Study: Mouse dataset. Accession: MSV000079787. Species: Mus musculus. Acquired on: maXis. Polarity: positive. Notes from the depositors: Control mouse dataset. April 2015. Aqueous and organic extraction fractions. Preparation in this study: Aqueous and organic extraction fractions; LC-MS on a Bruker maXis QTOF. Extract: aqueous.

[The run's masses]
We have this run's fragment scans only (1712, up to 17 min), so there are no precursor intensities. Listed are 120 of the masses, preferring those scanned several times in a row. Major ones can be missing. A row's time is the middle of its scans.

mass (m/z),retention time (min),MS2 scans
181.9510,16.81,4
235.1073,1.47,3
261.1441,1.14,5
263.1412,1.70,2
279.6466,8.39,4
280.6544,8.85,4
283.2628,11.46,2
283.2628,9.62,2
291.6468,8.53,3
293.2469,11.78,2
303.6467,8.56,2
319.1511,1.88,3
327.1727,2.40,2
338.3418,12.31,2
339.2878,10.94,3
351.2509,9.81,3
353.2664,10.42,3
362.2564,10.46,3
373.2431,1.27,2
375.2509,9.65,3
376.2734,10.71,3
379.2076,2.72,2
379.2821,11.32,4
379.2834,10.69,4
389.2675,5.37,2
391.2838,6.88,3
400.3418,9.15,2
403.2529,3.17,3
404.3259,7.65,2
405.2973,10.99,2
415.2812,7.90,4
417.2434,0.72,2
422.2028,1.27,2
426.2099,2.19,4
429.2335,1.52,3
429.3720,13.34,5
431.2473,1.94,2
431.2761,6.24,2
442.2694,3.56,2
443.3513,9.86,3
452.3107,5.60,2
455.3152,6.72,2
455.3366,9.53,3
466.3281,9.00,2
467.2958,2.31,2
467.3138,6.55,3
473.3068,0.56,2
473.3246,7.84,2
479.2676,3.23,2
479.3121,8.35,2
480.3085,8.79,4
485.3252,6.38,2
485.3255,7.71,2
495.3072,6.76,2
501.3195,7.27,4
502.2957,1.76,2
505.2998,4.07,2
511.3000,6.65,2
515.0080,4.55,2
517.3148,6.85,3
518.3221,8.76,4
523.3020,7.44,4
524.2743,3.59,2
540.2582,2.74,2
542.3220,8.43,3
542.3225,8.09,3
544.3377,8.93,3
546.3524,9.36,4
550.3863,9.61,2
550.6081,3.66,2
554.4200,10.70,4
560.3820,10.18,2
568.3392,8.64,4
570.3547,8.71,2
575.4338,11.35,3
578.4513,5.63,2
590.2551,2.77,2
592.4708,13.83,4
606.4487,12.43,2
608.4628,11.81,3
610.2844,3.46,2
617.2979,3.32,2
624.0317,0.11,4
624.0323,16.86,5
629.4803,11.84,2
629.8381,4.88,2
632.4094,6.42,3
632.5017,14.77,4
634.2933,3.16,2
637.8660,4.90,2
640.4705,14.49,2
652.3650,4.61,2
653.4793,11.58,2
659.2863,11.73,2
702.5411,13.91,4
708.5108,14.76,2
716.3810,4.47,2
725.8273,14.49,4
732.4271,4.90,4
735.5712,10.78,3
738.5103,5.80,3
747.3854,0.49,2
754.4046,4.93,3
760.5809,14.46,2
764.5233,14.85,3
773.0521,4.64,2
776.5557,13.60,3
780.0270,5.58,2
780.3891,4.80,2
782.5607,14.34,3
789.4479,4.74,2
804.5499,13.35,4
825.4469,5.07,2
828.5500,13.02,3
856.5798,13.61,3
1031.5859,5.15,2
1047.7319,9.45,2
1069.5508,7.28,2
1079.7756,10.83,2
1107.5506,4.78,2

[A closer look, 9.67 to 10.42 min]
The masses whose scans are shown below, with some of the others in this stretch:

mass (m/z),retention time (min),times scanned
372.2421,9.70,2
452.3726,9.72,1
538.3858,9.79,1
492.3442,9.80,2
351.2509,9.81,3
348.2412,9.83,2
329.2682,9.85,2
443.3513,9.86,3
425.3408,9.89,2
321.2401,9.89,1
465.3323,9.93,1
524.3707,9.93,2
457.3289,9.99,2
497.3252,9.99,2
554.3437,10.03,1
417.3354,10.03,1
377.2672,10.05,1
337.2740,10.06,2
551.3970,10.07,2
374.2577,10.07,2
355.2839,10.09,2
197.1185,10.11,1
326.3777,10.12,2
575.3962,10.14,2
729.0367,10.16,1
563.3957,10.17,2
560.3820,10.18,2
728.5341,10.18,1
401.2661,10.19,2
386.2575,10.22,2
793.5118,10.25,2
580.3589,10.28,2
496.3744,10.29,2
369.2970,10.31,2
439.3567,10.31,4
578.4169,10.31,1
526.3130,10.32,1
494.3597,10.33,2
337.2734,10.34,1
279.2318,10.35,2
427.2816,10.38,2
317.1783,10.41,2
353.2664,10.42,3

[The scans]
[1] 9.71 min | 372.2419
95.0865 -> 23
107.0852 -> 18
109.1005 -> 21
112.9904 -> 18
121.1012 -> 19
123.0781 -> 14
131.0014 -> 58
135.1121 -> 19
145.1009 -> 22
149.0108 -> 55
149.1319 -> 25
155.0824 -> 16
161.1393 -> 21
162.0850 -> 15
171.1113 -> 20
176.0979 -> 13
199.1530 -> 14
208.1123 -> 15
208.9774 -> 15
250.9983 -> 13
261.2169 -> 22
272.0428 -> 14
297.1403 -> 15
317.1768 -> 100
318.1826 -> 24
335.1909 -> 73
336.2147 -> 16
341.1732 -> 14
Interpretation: Small ions: 161.1393 C6H17N4O+, 149.1319 C11H17+, 145.1009 C11H13+, 135.1121 C5H15N2O2+, 121.1012 C9H13+, 107.0852 C8H11+, 95.0865 C7H11+.

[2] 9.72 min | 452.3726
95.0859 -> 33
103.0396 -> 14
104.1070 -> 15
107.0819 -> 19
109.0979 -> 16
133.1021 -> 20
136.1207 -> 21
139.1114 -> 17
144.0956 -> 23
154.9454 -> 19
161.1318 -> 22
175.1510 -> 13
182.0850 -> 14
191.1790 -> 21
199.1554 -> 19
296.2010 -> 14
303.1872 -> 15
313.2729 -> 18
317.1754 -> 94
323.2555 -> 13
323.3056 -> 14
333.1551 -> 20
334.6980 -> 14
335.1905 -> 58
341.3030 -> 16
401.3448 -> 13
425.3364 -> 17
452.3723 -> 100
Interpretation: Best ion formula, uncertain: C27H50NO4+. A better scan would help confirm this. Some main peaks are unassigned, so the spectrum may be mixed.

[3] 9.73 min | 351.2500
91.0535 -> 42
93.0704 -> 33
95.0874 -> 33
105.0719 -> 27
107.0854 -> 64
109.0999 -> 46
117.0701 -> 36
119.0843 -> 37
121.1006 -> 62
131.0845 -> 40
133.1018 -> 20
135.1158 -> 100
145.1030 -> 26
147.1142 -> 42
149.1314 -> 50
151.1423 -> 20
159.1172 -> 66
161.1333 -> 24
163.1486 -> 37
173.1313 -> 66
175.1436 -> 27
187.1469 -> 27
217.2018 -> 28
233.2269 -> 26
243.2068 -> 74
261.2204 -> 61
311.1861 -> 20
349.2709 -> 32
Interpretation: A weak lead: FA 18:3 ester of lactic acid, C21H34O4, [M+H]+.
Peak assignments:
- 261.2204: C18H29O+ (loss of C3H6O3)
- 233.2269: C17H29+ (loss of C4H6O4)
- 187.1469: C14H19+ (loss of C7H16O4)
- 173.1313: C13H17+ (loss of C8H18O4)
- 163.1486: C12H19+ (loss of C9H16O4)
- 161.1333: C12H17+ (loss of C9H18O4)
- 159.1172: C12H15+ (loss of C9H20O4)
- 149.1314: C11H17+
- 135.1158: C10H15+
- 133.1018: C10H13+
- 131.0845: C10H11+
- 121.1006: C9H13+
- 119.0843: C9H11+
- 117.0701: C9H9+
- 109.0999: C8H13+
- 107.0854: C8H11+
- 93.0704: C7H9+
- 91.0535: C7H7+

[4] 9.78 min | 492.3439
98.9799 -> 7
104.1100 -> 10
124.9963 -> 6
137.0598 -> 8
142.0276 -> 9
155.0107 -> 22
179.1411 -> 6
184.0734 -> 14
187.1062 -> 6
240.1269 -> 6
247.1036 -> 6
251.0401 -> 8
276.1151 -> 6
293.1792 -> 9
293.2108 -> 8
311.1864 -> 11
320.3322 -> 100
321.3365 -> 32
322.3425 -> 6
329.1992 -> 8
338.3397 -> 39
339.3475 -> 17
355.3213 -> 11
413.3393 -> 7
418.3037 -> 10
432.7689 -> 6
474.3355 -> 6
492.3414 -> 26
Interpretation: Likely the lipid LPE O-20:2 (C25H50NO6P, [M+H]+).
Peak assignments:
- 492.3414: C25H51NO6P+ precursor
- 474.3355: C25H49NO5P+ (loss of H2O)
- 355.3213: C22H43O3+ (loss of C3H8NO3P)
- 338.3397: C22H44NO+ (loss of C3H7O5P)
- 320.3322: C22H42N+ (loss of C3H9O6P)
- 184.0734: C5H15NO4P+
- 155.0107: C3H8O5P+
- 137.0598: C8H9O2+

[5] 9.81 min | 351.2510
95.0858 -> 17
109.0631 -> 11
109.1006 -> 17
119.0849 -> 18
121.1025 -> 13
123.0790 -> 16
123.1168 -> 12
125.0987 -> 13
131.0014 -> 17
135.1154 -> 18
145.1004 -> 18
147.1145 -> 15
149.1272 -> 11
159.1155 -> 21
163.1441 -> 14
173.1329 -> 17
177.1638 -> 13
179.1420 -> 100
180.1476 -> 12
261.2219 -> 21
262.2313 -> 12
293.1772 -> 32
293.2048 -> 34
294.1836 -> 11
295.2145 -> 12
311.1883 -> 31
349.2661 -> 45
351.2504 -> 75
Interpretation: Composition C19H36NaO4+; not identified further. This ion alone may not settle the call.
Peak assignments:
- 351.2504: C19H36NaO4+ precursor
- 261.2219: C18H29O+
- 179.1420: C12H19O+
- 177.1638: C13H21+
- 173.1329: C13H17+
- 159.1155: C12H15+
- 145.1004: C11H13+
- 123.1168: C9H15+
- 123.0790: C6H12NaO+
- 119.0849: C9H11+
- 109.1006: C8H13+
- 109.0631: C5H10NaO+
- 95.0858: C7H11+

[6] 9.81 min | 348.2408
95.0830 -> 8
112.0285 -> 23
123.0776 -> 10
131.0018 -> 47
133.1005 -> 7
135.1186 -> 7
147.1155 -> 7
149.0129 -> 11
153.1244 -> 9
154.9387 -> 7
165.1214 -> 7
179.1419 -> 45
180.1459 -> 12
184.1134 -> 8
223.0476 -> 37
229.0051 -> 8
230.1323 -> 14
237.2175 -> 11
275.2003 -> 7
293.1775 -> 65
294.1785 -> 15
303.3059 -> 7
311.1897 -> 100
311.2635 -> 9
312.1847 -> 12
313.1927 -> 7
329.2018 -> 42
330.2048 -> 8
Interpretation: Small ions: 133.1005 C10H13+.

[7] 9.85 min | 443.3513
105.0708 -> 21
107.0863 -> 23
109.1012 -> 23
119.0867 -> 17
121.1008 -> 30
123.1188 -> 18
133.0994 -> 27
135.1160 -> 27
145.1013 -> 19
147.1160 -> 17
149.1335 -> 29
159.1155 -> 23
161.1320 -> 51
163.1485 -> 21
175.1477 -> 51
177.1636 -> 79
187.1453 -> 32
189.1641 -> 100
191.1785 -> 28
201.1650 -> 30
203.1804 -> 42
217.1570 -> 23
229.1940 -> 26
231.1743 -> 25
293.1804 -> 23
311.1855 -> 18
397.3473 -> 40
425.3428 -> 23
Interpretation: Composition C29H47O3+; not identified further.
Candidates for C29H46O3 [M+H]+, with the chance of each:
- CC(=O)C1CCC2(C=O)CCC3(C)C(CCC4C5(C)CCC(O)C(C)(C)C5CCC43C)C12, p=18%
- C=C(C)C1CCC2(C(=O)O)CCC3C(CCC4C3(C)CCC3C(C)(C)C(O)CCC34C)C12, p=8%
- something else, p=74%
Peak assignments:
- 425.3428: C29H45O2+ (loss of H2O)
- 397.3473: C28H45O+ (loss of CH2O2)
- 231.1743: C16H23O+
- 229.1940: C17H25+
- 217.1570: C15H21O+
- 203.1804: C15H23+
- 201.1650: C15H21+
- 191.1785: C14H23+
- 189.1641: C14H21+
- 177.1636: C13H21+
- 175.1477: C13H19+
- 163.1485: C12H19+
- 161.1320: C12H17+
- 159.1155: C12H15+
- 149.1335: C11H17+
- 147.1160: C11H15+
- 145.1013: C11H13+
- 135.1160: C10H15+
- 121.1008: C9H13+
- 109.1012: C8H13+
- 107.0863: C8H11+
- 105.0708: C8H9+

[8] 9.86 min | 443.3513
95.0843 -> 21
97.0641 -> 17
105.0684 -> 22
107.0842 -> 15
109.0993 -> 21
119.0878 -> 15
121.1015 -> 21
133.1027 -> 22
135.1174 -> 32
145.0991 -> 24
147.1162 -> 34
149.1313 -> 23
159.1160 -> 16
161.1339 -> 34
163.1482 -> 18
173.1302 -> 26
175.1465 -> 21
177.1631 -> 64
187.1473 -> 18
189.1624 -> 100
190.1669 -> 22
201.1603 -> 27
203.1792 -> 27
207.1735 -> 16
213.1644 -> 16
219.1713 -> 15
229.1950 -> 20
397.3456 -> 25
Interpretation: Composition C29H47O3+; not identified further.
Candidates for C29H46O3 [M+H]+, with the chance of each:
- CC(=O)C1CCC2(C=O)CCC3(C)C(CCC4C5(C)CCC(O)C(C)(C)C5CCC43C)C12, p=18%
- C=C(C)C1CCC2(C(=O)O)CCC3C(CCC4C3(C)CCC3C(C)(C)C(O)CCC34C)C12, p=8%
- something else, p=74%
Peak assignments:
- 397.3456: C28H45O+ (loss of CH2O2)
- 229.1950: C17H25+
- 213.1644: C16H21+
- 207.1735: C14H23O+
- 203.1792: C15H23+
- 189.1624: C14H21+
- 187.1473: C14H19+
- 177.1631: C13H21+
- 163.1482: C12H19+
- 159.1160: C12H15+
- 149.1313: C11H17+
- 147.1162: C11H15+
- 135.1174: C10H15+
- 121.1015: C9H13+
- 97.0641: C6H9O+
- 95.0843: C7H11+

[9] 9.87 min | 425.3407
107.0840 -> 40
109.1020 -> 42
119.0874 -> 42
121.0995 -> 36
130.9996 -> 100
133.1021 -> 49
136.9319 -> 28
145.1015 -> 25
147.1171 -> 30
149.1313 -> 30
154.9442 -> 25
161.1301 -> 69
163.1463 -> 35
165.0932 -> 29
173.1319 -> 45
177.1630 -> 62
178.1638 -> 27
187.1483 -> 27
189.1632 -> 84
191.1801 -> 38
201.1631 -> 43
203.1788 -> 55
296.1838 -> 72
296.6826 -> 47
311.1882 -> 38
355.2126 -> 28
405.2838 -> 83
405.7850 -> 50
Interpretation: Composition C29H45O2+; not identified further. A better scan would help confirm this. Some main peaks are unassigned, so the spectrum may be mixed.

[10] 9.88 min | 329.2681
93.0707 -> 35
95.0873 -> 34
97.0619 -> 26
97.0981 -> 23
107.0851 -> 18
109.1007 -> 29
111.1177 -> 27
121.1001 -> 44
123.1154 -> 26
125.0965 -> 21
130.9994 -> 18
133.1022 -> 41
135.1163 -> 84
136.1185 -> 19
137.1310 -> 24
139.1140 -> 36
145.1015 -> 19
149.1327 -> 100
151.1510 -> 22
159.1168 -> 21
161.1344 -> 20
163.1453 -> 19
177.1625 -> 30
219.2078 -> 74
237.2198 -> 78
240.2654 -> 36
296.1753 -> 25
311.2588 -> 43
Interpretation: C19H37O4+; most likely C19H36O4 as [M+H]+. No structure assigned.

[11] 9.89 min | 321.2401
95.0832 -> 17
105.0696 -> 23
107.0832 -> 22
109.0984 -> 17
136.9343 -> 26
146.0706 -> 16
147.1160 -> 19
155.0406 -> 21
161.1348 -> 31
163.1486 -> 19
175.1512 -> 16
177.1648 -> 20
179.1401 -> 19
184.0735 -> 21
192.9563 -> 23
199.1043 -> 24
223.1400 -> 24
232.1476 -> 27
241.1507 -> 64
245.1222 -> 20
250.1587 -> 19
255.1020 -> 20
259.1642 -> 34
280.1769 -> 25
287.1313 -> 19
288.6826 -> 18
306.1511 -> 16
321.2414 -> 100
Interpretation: Small ions: 146.0706 C8H8N3+, 105.0696 C8H9+.

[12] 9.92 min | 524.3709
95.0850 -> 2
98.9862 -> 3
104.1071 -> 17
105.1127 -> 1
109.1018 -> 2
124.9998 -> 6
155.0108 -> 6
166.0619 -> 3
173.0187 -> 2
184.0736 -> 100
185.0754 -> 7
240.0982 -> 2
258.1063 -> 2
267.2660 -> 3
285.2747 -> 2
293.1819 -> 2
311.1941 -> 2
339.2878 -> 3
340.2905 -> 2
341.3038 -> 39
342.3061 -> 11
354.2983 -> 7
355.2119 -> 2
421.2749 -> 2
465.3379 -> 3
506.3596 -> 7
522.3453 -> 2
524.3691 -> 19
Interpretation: lysophosphatidylcholine; LPC 18:0; C26H54NO7P; [M+H]+. Branching and the place of the chain on the backbone are not determined.
Peak assignments:
- 524.3691: C26H55NO7P+ precursor
- 506.3596: C26H53NO6P+ (loss of H2O)
- 354.2983: C21H40NO3+
- 341.3038: C21H41O3+ (loss of C5H14NO4P)
- 184.0736: C5H15NO4P+
- 155.0108: C3H8O5P+
- 124.9998: C2H6O4P+
- 104.1071: C5H14NO+

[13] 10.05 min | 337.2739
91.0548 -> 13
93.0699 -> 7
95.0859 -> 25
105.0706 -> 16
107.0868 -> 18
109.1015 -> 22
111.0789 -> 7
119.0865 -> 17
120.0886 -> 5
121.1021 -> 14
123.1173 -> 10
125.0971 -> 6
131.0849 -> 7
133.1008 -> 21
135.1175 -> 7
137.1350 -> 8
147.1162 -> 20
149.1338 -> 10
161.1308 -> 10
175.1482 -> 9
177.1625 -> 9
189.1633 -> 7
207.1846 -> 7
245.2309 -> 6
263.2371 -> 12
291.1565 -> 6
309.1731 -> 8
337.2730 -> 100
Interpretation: Composition C21H37O3+; not identified further.
Peak assignments:
- 337.2730: C21H37O3+ precursor
- 263.2371: C18H31O+ (loss of C3H6O2)
- 189.1633: C14H21+ (loss of C7H16O3)
- 177.1625: C13H21+ (loss of C8H16O3)
- 175.1482: C13H19+ (loss of C8H18O3)
- 147.1162: C11H15+ (loss of C10H22O3)
- 135.1175: C10H15+
- 133.1008: C10H13+
- 131.0849: C10H11+
- 125.0971: C8H13O+
- 123.1173: C9H15+
- 121.1021: C9H13+
- 119.0865: C9H11+
- 109.1015: C8H13+
- 105.0706: C8H9+
- 95.0859: C7H11+
- 93.0699: C7H9+
- 91.0548: C7H7+

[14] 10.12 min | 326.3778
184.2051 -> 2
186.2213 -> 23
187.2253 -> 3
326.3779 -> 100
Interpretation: Didecyl-dimethylammonium, CCCCCCCCCC[N+](C)(C)CCCCCCCCCC or a close isomer (C22H48N, [M]+). Class: Organonitrogen compounds.
Peak assignments:
- 326.3779: C22H48N+ precursor
- 186.2213: C12H28N+ (loss of C10H20)
- 184.2051: C12H26N+ (loss of C10H22)

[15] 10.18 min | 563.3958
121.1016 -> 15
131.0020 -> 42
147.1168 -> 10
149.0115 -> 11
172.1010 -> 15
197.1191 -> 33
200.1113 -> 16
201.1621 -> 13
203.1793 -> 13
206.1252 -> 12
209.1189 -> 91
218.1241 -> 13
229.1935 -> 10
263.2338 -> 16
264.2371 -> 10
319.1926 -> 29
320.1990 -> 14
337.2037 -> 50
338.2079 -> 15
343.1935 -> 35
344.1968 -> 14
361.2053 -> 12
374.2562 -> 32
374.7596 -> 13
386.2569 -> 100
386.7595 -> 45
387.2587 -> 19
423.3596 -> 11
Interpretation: Best ion formula, uncertain: C33H55O7+. This spectrum alone may not be enough to confirm it. Some main peaks are unassigned, so the spectrum may be mixed.

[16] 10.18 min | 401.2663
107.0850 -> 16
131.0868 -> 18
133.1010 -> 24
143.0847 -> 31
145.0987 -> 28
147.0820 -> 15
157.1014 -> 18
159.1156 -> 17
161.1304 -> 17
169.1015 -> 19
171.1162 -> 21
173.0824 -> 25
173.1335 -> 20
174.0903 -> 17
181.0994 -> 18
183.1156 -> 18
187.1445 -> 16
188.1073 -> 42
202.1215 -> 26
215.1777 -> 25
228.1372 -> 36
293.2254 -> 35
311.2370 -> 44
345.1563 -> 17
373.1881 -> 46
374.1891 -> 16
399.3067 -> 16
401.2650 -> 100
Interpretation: Composition C25H37O4+; not identified further. A better scan would help confirm this.

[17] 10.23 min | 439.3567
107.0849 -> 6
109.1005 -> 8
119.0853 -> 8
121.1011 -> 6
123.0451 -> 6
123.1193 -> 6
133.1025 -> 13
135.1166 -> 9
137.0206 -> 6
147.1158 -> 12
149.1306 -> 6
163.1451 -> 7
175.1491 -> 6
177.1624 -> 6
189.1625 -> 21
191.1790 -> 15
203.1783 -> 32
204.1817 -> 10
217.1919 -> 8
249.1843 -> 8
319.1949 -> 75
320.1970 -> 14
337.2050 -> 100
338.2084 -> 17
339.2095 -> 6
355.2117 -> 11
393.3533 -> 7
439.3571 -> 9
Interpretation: Composition C30H47O2+; not identified further. Some main peaks are unassigned, so the spectrum may be mixed.

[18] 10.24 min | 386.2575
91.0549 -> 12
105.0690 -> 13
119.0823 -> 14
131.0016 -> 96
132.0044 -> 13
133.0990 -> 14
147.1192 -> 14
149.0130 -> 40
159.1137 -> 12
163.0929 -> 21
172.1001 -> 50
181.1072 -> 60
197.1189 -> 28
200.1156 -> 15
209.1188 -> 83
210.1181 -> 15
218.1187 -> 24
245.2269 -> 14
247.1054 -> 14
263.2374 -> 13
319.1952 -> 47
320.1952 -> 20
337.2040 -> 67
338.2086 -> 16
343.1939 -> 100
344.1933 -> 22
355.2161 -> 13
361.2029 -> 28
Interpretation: Neutral losses: CH5N to 355.2161. Small ions: 91.0549 C7H7+.

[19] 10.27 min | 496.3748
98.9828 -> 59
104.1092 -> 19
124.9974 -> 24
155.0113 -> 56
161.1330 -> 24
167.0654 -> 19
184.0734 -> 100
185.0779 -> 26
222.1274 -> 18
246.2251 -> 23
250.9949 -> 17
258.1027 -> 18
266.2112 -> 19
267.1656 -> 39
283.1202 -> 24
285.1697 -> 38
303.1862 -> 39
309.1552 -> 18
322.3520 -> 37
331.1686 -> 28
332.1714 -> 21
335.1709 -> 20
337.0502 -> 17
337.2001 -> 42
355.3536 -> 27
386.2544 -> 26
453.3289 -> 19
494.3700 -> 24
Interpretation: Best ion formula, uncertain: C25H55NO6P+.

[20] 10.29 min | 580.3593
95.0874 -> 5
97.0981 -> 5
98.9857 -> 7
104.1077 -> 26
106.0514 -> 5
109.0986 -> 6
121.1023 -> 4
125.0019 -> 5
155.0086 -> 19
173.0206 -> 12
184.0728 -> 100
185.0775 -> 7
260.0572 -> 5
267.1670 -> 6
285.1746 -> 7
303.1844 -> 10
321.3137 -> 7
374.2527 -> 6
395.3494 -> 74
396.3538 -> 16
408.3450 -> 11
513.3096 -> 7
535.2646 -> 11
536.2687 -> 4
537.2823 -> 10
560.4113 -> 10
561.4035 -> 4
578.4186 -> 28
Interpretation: A weak lead: LPS 22:1, C28H54NO9P, [M+H]+.
Peak assignments:
- 408.3450: C25H46NO3+ (loss of C3H9O6P)
- 395.3494: C25H47O3+ (loss of C3H8NO6P)
- 374.2527: C19H36NO6+
- 321.3137: C22H41O+
- 184.0728: C5H15NO4P+
- 173.0206: C3H10O6P+
- 104.1077: C5H14NO+

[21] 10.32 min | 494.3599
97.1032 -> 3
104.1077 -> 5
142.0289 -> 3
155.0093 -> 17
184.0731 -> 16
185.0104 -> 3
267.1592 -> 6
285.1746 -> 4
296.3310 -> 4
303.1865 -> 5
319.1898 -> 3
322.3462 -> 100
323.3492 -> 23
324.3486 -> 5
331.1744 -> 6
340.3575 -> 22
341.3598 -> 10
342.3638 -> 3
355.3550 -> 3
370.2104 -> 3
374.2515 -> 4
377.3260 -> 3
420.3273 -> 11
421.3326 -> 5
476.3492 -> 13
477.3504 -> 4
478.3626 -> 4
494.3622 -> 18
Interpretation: C25H52NO6P, [M+H]+: LPE O-20:1 or an isomer (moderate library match). The chain is known only by its carbons and double bonds.
Peak assignments:
- 494.3622: C25H53NO6P+ precursor
- 476.3492: C25H51NO5P+ (loss of H2O)
- 355.3550: C23H47O2+ (loss of C2H6NO4P)
- 340.3575: C22H46NO+ (loss of C3H7O5P)
- 322.3462: C22H44N+ (loss of C3H9O6P)
- 155.0093: C3H8O5P+

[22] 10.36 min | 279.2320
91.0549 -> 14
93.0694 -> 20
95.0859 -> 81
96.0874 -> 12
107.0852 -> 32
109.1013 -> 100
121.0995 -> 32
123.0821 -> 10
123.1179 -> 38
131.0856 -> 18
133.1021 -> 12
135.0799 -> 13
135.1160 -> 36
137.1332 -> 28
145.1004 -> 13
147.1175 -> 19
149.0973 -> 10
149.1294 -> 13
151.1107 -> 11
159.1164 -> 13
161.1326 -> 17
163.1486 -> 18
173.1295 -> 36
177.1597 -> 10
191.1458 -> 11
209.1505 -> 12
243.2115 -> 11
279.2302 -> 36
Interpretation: Composition C18H31O2+; not identified further. Possibly formed in the source.
Peak assignments:
- 279.2302: C18H31O2+ precursor
- 243.2115: C18H27+ (loss of 2 H2O)
- 163.1486: C12H19+ (loss of C6H12O2)
- 161.1326: C12H17+ (loss of C6H14O2)
- 151.1107: C10H15O+ (loss of C8H16O)
- 147.1175: C11H15+ (loss of C7H16O2)
- 145.1004: C11H13+
- 137.1332: C10H17+ (loss of C8H14O2)
- 135.1160: C10H15+ (loss of C8H16O2)
- 135.0799: C9H11O+ (loss of C9H20O)
- 133.1021: C10H13+ (loss of C8H18O2)
- 131.0856: C10H11+
- 123.1179: C9H15+ (loss of C9H16O2)
- 109.1013: C8H13+ (loss of C10H18O2)
- 107.0852: C8H11+ (loss of C10H20O2)
- 95.0859: C7H11+ (loss of C11H20O2)
- 93.0694: C7H9+ (loss of C11H22O2)
- 91.0549: C7H7+ (loss of C11H24O2)

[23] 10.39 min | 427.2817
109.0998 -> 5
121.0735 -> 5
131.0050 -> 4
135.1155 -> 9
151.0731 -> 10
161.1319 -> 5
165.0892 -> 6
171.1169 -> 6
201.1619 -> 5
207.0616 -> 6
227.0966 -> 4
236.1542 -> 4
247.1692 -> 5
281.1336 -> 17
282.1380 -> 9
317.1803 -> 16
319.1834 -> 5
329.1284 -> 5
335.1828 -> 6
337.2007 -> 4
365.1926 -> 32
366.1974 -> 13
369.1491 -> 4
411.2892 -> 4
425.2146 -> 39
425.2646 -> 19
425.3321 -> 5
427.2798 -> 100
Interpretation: Small ions: 171.1169 C13H15+, 161.1319 C12H17+.

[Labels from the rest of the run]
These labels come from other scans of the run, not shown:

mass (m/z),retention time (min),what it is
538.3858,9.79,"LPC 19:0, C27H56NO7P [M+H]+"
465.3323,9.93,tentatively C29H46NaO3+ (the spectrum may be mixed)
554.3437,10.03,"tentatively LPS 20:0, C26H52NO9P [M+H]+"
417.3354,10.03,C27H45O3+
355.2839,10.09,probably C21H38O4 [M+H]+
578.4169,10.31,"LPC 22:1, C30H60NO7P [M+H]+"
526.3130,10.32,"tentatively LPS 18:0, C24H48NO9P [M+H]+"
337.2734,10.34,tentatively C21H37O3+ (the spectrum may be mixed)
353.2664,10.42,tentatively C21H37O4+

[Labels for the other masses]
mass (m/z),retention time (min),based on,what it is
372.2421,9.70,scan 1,not assigned
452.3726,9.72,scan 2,tentatively C27H50NO4+ (the spectrum may be mixed)
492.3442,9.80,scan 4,"likely LPE O-20:2, C25H50NO6P [M+H]+"
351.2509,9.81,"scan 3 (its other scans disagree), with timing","tentatively FA 18:3 ester of lactic acid, C21H34O4 [M+H]+, though it may just be [M+Na]+ of the molecule that gives 329.2682 (C19H36O4)"
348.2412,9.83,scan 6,not assigned
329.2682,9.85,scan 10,probably C19H36O4 [M+H]+
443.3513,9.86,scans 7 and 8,C29H47O3+
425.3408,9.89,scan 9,probably C29H45O2+ (the spectrum may be mixed)
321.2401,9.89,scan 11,not assigned
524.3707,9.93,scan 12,"LPC 18:0, C26H54NO7P [M+H]+"
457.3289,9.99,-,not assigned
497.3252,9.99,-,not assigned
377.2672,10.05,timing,probably [M+Na]+ of the molecule that gives 355.2839 (C21H38O4)
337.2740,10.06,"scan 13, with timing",probably [M+H-H2O]+ of the molecule that gives 355.2839 (C21H38O4)
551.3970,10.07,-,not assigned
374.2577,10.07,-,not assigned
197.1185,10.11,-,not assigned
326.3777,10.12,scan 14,"Didecyl-dimethylammonium or an isomer, C22H48N [M]+, usually a lab contaminant"
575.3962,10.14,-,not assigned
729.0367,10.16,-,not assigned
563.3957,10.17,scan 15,tentatively C33H55O7+ (the spectrum may be mixed)
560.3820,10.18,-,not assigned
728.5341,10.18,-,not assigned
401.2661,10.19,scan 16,probably C25H37O4+
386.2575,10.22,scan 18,not assigned
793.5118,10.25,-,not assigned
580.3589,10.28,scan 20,"tentatively LPS 22:1, C28H54NO9P [M+H]+"
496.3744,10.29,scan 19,tentatively C25H55NO6P+
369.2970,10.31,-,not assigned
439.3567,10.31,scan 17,probably C30H47O2+ (the spectrum may be mixed)
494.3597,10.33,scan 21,"tentatively LPE O-20:1 or an isomer, C25H52NO6P [M+H]+"
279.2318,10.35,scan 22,C18H31O2+
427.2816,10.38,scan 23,not assigned
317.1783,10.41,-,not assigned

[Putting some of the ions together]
- At 10.09 min, 3 masses probably come from one molecule, C21H38O4: 355.2839 [M+H]+, 377.2672 [M+Na]+ and 337.2740 [M+H-H2O]+.